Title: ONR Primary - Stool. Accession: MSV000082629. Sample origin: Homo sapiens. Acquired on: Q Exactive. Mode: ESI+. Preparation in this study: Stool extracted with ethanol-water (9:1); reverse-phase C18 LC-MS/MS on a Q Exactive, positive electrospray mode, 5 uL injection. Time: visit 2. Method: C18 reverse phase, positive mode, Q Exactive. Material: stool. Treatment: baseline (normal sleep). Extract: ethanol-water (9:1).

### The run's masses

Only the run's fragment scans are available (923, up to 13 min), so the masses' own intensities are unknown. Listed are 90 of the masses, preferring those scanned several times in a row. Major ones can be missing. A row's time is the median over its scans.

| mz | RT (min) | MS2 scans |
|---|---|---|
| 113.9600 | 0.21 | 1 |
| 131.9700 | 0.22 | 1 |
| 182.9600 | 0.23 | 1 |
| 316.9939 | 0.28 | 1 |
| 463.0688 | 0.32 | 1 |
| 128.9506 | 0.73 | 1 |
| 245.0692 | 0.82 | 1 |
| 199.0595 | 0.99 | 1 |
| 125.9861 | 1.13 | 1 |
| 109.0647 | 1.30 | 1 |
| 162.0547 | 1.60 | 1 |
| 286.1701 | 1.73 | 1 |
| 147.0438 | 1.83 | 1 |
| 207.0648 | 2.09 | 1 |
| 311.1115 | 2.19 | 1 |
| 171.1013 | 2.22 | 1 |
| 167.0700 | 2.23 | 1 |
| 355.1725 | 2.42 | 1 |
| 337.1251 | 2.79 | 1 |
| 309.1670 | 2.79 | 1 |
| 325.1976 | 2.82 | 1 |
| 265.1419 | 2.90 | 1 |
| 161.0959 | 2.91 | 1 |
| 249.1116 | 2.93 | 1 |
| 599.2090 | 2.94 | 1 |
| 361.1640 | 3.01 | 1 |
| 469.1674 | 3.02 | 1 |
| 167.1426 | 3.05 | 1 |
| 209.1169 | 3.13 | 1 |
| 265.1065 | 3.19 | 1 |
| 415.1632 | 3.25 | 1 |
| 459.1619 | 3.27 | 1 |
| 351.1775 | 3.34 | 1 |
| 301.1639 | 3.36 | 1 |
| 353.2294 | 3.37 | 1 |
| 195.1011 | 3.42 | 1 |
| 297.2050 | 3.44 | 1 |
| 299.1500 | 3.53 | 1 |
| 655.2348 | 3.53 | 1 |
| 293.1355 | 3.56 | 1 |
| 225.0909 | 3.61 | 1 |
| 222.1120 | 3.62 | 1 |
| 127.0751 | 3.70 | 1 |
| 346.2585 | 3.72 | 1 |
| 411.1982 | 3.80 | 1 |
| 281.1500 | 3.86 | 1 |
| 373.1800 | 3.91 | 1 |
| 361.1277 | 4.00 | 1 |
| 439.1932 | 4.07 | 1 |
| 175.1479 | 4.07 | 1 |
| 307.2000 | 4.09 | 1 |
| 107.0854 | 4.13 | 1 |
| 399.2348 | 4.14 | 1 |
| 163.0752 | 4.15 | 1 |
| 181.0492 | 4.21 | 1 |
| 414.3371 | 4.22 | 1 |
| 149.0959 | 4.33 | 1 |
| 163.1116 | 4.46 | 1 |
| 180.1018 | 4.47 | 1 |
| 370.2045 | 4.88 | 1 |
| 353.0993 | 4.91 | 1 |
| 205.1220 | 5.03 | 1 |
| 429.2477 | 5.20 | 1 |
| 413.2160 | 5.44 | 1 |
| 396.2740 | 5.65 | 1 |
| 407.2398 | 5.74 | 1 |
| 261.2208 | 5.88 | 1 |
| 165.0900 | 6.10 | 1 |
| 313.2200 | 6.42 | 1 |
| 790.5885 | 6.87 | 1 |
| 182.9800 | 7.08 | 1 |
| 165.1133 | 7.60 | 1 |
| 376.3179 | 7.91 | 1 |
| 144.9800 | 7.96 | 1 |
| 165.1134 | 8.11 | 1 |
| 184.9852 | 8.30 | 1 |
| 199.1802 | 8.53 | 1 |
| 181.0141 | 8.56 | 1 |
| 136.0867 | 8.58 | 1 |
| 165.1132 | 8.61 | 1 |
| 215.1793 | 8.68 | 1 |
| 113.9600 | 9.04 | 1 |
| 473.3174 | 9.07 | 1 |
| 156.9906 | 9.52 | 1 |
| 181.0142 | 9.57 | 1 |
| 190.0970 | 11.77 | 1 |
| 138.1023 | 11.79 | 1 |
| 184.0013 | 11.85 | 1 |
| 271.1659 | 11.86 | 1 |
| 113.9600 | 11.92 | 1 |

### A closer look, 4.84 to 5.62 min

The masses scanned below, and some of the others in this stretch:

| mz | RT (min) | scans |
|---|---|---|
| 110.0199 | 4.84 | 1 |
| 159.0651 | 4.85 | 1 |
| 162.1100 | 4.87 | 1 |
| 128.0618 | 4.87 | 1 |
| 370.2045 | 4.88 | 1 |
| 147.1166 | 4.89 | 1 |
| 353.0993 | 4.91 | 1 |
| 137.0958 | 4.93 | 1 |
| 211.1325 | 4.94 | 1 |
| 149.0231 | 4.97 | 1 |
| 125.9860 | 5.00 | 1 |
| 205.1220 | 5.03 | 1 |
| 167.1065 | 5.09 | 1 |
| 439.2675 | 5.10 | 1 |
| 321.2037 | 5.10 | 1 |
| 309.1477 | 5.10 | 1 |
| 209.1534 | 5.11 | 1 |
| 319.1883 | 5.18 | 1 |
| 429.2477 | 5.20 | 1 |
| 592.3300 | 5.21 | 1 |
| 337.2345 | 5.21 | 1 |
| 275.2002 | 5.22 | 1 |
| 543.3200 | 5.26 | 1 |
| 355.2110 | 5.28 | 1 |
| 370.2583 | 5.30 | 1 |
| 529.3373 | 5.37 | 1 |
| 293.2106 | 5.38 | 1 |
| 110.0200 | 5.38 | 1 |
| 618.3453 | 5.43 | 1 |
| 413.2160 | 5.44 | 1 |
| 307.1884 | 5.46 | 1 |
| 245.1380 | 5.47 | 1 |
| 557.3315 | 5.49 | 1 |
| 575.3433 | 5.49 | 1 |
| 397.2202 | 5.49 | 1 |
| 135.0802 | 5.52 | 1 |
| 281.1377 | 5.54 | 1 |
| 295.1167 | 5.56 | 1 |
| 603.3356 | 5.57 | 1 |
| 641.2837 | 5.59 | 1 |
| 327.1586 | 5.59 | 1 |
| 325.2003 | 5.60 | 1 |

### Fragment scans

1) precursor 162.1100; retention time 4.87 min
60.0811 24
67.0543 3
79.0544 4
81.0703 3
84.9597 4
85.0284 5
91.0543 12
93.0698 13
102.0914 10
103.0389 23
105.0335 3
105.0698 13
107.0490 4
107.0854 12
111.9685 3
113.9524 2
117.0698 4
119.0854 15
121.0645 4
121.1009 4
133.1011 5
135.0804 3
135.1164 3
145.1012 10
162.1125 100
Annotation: Ion formula C7H16NO3+; adduct and structure open.

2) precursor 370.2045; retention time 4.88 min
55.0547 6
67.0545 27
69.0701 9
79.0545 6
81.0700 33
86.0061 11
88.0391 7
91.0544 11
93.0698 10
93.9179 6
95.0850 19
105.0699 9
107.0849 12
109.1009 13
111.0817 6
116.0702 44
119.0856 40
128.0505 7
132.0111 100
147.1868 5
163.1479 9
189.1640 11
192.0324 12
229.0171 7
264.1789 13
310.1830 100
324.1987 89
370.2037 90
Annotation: C19H32NO4S+; most likely C19H31NO4S as [M+H]+. No structure assigned. Likely class: Carboxylic acids and derivatives.
Peak assignments: 370.2037 C19H32NO4S+ (precursor); 324.1987 C18H30NO2S+ loss of CH2O2; 310.1830 C17H28NO2S+ loss of C2H4O2; 264.1789 C16H26NS+; 192.0324 C6H10NO4S+; 189.1640 C14H21+; 163.1479 C12H19+; 132.0111 C4H6NO2S+; 119.0856 C9H11+; 116.0702 C5H10NO2+; 109.1009 C8H13+; 107.0849 C8H11+; 105.0699 C8H9+; 95.0850 C7H11+; 93.0698 C7H9+; 91.0544 C7H7+; 88.0391 C3H6NO2+; 86.0061 C3H4NS+; 81.0700 C6H9+; 79.0545 C6H7+; 69.0701 C5H9+; 67.0545 C5H7+; 55.0547 C4H7+

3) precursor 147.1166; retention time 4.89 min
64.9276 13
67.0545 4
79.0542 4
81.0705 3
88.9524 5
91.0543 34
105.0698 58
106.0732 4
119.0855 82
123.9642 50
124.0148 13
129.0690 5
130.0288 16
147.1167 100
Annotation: Ion formula C11H15+; adduct and structure open.
Peak assignments: 147.1167 C11H15+ (precursor); 119.0855 C9H11+ loss of C2H4; 105.0698 C8H9+ loss of C3H6; 91.0543 C7H7+ loss of C4H8; 79.0542 C6H7+ loss of C5H8; 67.0545 C5H7+ loss of C6H8

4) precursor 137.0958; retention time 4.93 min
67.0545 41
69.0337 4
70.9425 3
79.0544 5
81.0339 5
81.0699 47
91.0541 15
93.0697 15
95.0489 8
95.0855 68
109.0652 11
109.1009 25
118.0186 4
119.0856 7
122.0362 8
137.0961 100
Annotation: Ion formula C9H13O+; adduct and structure open.
Peak assignments: 137.0961 C9H13O+ (precursor); 119.0856 C9H11+ loss of H2O; 109.1009 C8H13+ loss of CO; 109.0652 C7H9O+ loss of C2H4; 95.0855 C7H11+ loss of C2H2O; 95.0489 C6H7O+ loss of C3H6; 93.0697 C7H9+ loss of C2H4O; 91.0541 C7H7+ loss of C2H6O; 81.0699 C6H9+ loss of C3H4O; 81.0339 C5H5O+ loss of C4H8; 79.0544 C6H7+ loss of C3H6O; 69.0337 C4H5O+ loss of C5H8; 67.0545 C5H7+ loss of C4H6O

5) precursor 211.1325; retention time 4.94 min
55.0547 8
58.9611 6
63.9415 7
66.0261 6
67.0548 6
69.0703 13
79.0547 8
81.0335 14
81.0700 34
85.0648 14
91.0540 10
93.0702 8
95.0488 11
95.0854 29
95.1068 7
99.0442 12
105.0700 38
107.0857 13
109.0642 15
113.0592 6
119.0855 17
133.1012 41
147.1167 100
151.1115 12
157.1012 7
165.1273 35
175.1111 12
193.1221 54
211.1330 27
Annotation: Ion formula C12H19O3+; adduct and structure open.
Peak assignments: 211.1330 C12H19O3+ (precursor); 193.1221 C12H17O2+ loss of H2O; 175.1111 C12H15O+ loss of 2 H2O; 165.1273 C11H17O+ loss of CH2O2; 157.1012 C12H13+ loss of 3 H2O; 151.1115 C10H15O+ loss of C2H4O2; 147.1167 C11H15+ loss of CH2O2 + H2O; 133.1012 C10H13+ loss of C2H6O3; 119.0855 C9H11+ loss of C3H8O3; 113.0592 C6H9O2+ loss of C6H10O; 109.0642 C7H9O+; 107.0857 C8H11+; 105.0700 C8H9+; 99.0442 C5H7O2+; 95.0854 C7H11+; 95.0488 C6H7O+; 93.0702 C7H9+; 91.0540 C7H7+; 85.0648 C5H9O+; 81.0700 C6H9+; 81.0335 C5H5O+; 79.0547 C6H7+; 69.0703 C5H9+; 67.0548 C5H7+; 55.0547 C4H7+

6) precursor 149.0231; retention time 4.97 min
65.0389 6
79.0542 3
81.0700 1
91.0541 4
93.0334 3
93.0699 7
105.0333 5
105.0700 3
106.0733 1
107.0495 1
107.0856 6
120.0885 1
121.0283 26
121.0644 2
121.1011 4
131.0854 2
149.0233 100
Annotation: Ion formula C8H5O3+; adduct and structure open.
Peak assignments: 149.0233 C8H5O3+ (precursor); 121.0283 C7H5O2+ loss of CO; 105.0333 C7H5O+ loss of CO2; 93.0334 C6H5O+ loss of C2O2; 65.0389 C5H5+ loss of C3O3

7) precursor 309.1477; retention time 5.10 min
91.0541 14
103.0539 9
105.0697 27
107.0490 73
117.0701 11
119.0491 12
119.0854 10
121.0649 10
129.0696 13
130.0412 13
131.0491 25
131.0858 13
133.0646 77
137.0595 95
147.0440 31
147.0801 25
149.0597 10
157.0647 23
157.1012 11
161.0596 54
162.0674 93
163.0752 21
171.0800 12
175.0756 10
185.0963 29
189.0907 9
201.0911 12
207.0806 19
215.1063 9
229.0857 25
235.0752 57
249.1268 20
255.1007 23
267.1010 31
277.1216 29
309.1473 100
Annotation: Ion formula C20H21O3+; adduct and structure open.
Peak assignments: 309.1473 C20H21O3+ (precursor); 277.1216 C19H17O2+ loss of CH4O; 267.1010 C17H15O3+ loss of C3H6; 255.1007 C16H15O3+ loss of C4H6; 249.1268 C18H17O+ loss of C2H4O2; 235.0752 C16H11O2+ loss of C4H10O; 229.0857 C14H13O3+ loss of C6H8; 215.1063 C14H15O2+ loss of C6H6O; 207.0806 C15H11O+; 201.0911 C13H13O2+; 189.0907 C12H13O2+; 185.0963 C13H13O+; 175.0756 C11H11O2+; 171.0800 C12H11O+; 163.0752 C10H11O2+; 162.0674 C10H10O2+•; 161.0596 C10H9O2+; 157.1012 C12H13+; 157.0647 C11H9O+; 149.0597 C9H9O2+; 147.0801 C10H11O+; 147.0440 C9H7O2+; 137.0595 C8H9O2+; 133.0646 C9H9O+; 131.0858 C10H11+; 131.0491 C9H7O+; 130.0412 C9H6O+•; 129.0696 C10H9+; 121.0649 C8H9O+; 119.0854 C9H11+; 119.0491 C8H7O+; 117.0701 C9H9+; 107.0490 C7H7O+; 105.0697 C8H9+; 103.0539 C8H7+; 91.0541 C7H7+

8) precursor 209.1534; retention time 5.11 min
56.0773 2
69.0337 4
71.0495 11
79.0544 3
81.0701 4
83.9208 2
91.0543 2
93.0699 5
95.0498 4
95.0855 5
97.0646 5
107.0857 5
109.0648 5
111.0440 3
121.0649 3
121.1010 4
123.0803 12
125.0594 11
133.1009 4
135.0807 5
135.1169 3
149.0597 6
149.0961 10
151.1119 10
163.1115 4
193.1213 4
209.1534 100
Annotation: Ion formula C13H21O2+; adduct and structure open.
Peak assignments: 209.1534 C13H21O2+ (precursor); 193.1213 C12H17O2+ loss of CH4; 163.1115 C11H15O+ loss of C2H6O; 151.1119 C10H15O+ loss of C3H6O; 149.0961 C10H13O+ loss of C3H8O; 135.1169 C10H15+ loss of C3H6O2; 135.0807 C9H11O+ loss of C4H10O; 133.1009 C10H13+ loss of C3H8O2; 125.0594 C7H9O2+ loss of C6H12; 123.0803 C8H11O+ loss of C5H10O; 121.1010 C9H13+ loss of C4H8O2; 121.0649 C8H9O+ loss of C5H12O; 111.0440 C6H7O2+ loss of C7H14; 109.0648 C7H9O+; 107.0857 C8H11+; 97.0646 C6H9O+; 95.0855 C7H11+; 95.0498 C6H7O+; 93.0699 C7H9+; 91.0543 C7H7+; 81.0701 C6H9+; 79.0544 C6H7+; 71.0495 C4H7O+; 69.0337 C4H5O+

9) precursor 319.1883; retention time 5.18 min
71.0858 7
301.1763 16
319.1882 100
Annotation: Ion formula C17H28NaO4+; adduct and structure open. Another ion of the same compound would help confirm this.
Peak assignments: 319.1882 C17H28NaO4+ (precursor); 301.1763 C17H26NaO3+ loss of H2O; 71.0858 C5H11+

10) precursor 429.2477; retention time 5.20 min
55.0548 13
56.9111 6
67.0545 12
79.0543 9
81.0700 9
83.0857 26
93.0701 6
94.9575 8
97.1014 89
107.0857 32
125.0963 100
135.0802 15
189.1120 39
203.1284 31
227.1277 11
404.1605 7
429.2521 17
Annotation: Ion formula C22H37O8+; adduct and structure open.
Peak assignments: 429.2521 C22H37O8+ (precursor); 227.1277 C12H19O4+; 203.1284 C10H19O4+; 189.1120 C9H17O4+; 135.0802 C9H11O+; 125.0963 C8H13O+; 107.0857 C8H11+; 97.1014 C7H13+; 93.0701 C7H9+; 83.0857 C6H11+; 81.0700 C6H9+; 79.0543 C6H7+; 67.0545 C5H7+; 55.0548 C4H7+

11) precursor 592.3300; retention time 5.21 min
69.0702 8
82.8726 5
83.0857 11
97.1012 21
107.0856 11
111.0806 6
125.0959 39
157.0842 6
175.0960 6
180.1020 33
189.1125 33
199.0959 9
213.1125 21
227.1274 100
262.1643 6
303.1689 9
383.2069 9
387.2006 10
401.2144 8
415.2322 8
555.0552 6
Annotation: Ion formula C28H50NO12+; adduct and structure open.
Peak assignments: 415.2322 C21H35O8+; 387.2006 C19H31O8+; 383.2069 C20H31O7+; 262.1643 C12H24NO5+; 227.1274 C12H19O4+; 213.1125 C11H17O4+; 199.0959 C10H15O4+; 189.1125 C9H17O4+; 180.1020 C10H14NO2+; 175.0960 C8H15O4+; 125.0959 C8H13O+; 111.0806 C7H11O+; 107.0856 C8H11+; 97.1012 C7H13+; 83.0857 C6H11+; 69.0702 C5H9+

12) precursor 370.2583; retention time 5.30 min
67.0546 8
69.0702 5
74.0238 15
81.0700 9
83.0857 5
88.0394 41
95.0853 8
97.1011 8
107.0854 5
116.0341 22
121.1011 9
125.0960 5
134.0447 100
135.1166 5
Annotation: C20H36NO5+; most likely C20H35NO5 as [M+H]+. No structure assigned.
Peak assignments: 135.1166 C10H15+; 134.0447 C4H8NO4+; 125.0960 C8H13O+; 121.1011 C9H13+; 116.0341 C4H6NO3+; 107.0854 C8H11+; 97.1011 C7H13+; 95.0853 C7H11+; 88.0394 C3H6NO2+; 83.0857 C6H11+; 81.0700 C6H9+; 74.0238 C2H4NO2+; 69.0702 C5H9+; 67.0546 C5H7+

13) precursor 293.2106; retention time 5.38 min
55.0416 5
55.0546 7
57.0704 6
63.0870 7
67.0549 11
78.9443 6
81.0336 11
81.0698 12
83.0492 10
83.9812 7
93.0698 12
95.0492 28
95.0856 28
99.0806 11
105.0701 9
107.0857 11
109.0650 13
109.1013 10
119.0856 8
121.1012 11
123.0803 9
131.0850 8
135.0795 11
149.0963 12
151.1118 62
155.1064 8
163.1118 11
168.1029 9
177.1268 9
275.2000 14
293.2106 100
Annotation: Ion formula C18H29O3+; adduct and structure open.
Peak assignments: 293.2106 C18H29O3+ (precursor); 275.2000 C18H27O2+ loss of H2O; 177.1268 C12H17O+; 163.1118 C11H15O+; 155.1064 C9H15O2+; 151.1118 C10H15O+; 149.0963 C10H13O+; 135.0795 C9H11O+; 131.0850 C10H11+; 123.0803 C8H11O+; 121.1012 C9H13+; 119.0856 C9H11+; 109.1013 C8H13+; 109.0650 C7H9O+; 107.0857 C8H11+; 105.0701 C8H9+; 99.0806 C6H11O+; 95.0856 C7H11+; 95.0492 C6H7O+; 93.0698 C7H9+; 83.0492 C5H7O+; 81.0698 C6H9+; 81.0336 C5H5O+; 67.0549 C5H7+; 57.0704 C4H9+; 55.0546 C4H7+

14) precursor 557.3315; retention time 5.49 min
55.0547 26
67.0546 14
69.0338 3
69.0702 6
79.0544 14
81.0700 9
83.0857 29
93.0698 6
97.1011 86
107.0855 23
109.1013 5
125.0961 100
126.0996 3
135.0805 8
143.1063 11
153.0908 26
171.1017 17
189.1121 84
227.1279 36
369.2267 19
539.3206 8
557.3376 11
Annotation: Ion formula C29H49O10+; adduct and structure open.
Peak assignments: 557.3376 C29H49O10+ (precursor); 539.3206 C29H47O9+ loss of H2O; 369.2267 C20H33O6+; 227.1279 C12H19O4+; 189.1121 C9H17O4+; 171.1017 C9H15O3+; 153.0908 C9H13O2+; 143.1063 C8H15O2+; 135.0805 C9H11O+; 125.0961 C8H13O+; 109.1013 C8H13+; 107.0855 C8H11+; 97.1011 C7H13+; 93.0698 C7H9+; 83.0857 C6H11+; 81.0700 C6H9+; 79.0544 C6H7+; 69.0702 C5H9+; 67.0546 C5H7+; 55.0547 C4H7+

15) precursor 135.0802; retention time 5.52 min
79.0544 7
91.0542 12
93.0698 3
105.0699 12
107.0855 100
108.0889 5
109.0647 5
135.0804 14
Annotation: Ion formula C9H11O+; adduct and structure open.
Peak assignments: 135.0804 C9H11O+ (precursor); 109.0647 C7H9O+ loss of C2H2; 107.0855 C8H11+ loss of CO; 105.0699 C8H9+ loss of CH2O; 91.0542 C7H7+ loss of C2H4O; 79.0544 C6H7+ loss of C3H4O

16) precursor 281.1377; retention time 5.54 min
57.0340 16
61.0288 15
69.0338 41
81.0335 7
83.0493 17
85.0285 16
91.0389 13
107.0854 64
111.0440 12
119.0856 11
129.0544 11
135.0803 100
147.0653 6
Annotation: Ion formula C15H21O5+; adduct and structure open.
Ranked candidates for C15H22O6 [M+H-H2O]+: Cc1ccc(C2OC(CO)C(O)C(C(O)CO)O2)cc1C: 27%; Cc1ccc(C2OCC(O)C(C(O)C(O)CO)O2)cc1C: 9%; Cc1ccc(C2OCC(O)C(C(O)C(O)CO)O2)c(C)c1: 7%; other: 57%
Peak assignments: 147.0653 C6H11O4+; 135.0803 C9H11O+; 129.0544 C6H9O3+; 119.0856 C9H11+; 111.0440 C6H7O2+; 107.0854 C8H11+; 91.0389 C3H7O3+; 85.0285 C4H5O2+; 83.0493 C5H7O+; 81.0335 C5H5O+; 69.0338 C4H5O+; 61.0288 C2H5O2+; 57.0340 C3H5O+

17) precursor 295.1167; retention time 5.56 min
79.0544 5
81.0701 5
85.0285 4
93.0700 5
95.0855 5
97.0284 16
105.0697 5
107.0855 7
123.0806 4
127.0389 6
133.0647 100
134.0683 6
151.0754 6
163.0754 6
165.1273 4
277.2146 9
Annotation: Ion formula C15H19O6+; adduct and structure open.
Peak assignments: 165.1273 C11H17O+; 163.0754 C10H11O2+; 151.0754 C9H11O2+; 133.0647 C9H9O+; 127.0389 C6H7O3+; 107.0855 C8H11+; 105.0697 C8H9+; 97.0284 C5H5O2+; 95.0855 C7H11+; 93.0700 C7H9+; 85.0285 C4H5O2+; 81.0701 C6H9+; 79.0544 C6H7+

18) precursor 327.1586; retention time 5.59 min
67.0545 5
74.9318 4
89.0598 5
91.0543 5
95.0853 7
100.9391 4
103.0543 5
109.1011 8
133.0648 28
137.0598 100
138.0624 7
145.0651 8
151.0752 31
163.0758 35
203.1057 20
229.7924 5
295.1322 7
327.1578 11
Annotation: Ion formula C20H23O4+; adduct and structure open.
Peak assignments: 327.1578 C20H23O4+ (precursor); 295.1322 C19H19O3+ loss of CH4O; 203.1057 C13H15O2+; 163.0758 C10H11O2+; 151.0752 C9H11O2+; 145.0651 C10H9O+; 137.0598 C8H9O2+; 133.0648 C9H9O+; 109.1011 C8H13+; 103.0543 C8H7+; 95.0853 C7H11+; 91.0543 C7H7+; 67.0545 C5H7+

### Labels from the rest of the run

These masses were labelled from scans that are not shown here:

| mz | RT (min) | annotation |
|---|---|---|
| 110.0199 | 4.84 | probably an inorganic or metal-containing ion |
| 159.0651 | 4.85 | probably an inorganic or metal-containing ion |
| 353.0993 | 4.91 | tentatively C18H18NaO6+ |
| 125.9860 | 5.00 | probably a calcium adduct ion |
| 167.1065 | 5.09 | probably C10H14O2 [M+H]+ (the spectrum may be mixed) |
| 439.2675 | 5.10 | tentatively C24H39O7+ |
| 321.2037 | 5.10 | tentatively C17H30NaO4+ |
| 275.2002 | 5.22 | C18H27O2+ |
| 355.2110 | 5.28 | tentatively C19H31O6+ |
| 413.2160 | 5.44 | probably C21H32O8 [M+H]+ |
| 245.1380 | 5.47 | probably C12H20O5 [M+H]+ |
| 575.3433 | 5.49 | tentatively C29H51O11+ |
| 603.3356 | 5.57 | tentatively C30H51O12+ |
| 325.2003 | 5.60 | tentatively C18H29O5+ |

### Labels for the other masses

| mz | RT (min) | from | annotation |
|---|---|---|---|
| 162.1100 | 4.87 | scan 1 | probably C7H16NO3+ |
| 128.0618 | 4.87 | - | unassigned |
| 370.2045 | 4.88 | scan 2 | probably C19H31NO4S [M+H]+ |
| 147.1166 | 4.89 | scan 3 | C11H15+ |
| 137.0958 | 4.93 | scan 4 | C9H13O+ |
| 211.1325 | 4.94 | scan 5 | C12H19O3+ |
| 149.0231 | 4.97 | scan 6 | C8H5O3+ |
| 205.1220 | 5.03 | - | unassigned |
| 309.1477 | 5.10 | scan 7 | C20H21O3+ |
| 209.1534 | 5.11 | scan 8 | C13H21O2+ |
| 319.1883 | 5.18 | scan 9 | probably C17H28NaO4+ |
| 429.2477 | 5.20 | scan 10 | C22H37O8+ |
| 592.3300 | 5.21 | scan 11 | C28H50NO12+ |
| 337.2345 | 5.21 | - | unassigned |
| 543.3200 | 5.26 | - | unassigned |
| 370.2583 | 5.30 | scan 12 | probably C20H35NO5 [M+H]+ |
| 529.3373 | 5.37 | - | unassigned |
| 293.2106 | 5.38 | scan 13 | C18H29O3+ |
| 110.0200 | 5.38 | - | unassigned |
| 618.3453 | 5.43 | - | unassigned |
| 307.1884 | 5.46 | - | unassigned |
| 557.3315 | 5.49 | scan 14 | C29H49O10+ |
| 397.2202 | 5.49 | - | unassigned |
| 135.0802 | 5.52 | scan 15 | C9H11O+ |
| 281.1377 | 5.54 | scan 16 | C15H21O5+ |
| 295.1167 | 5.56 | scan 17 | C15H19O6+ |
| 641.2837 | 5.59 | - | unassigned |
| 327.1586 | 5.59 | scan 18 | C20H23O4+ |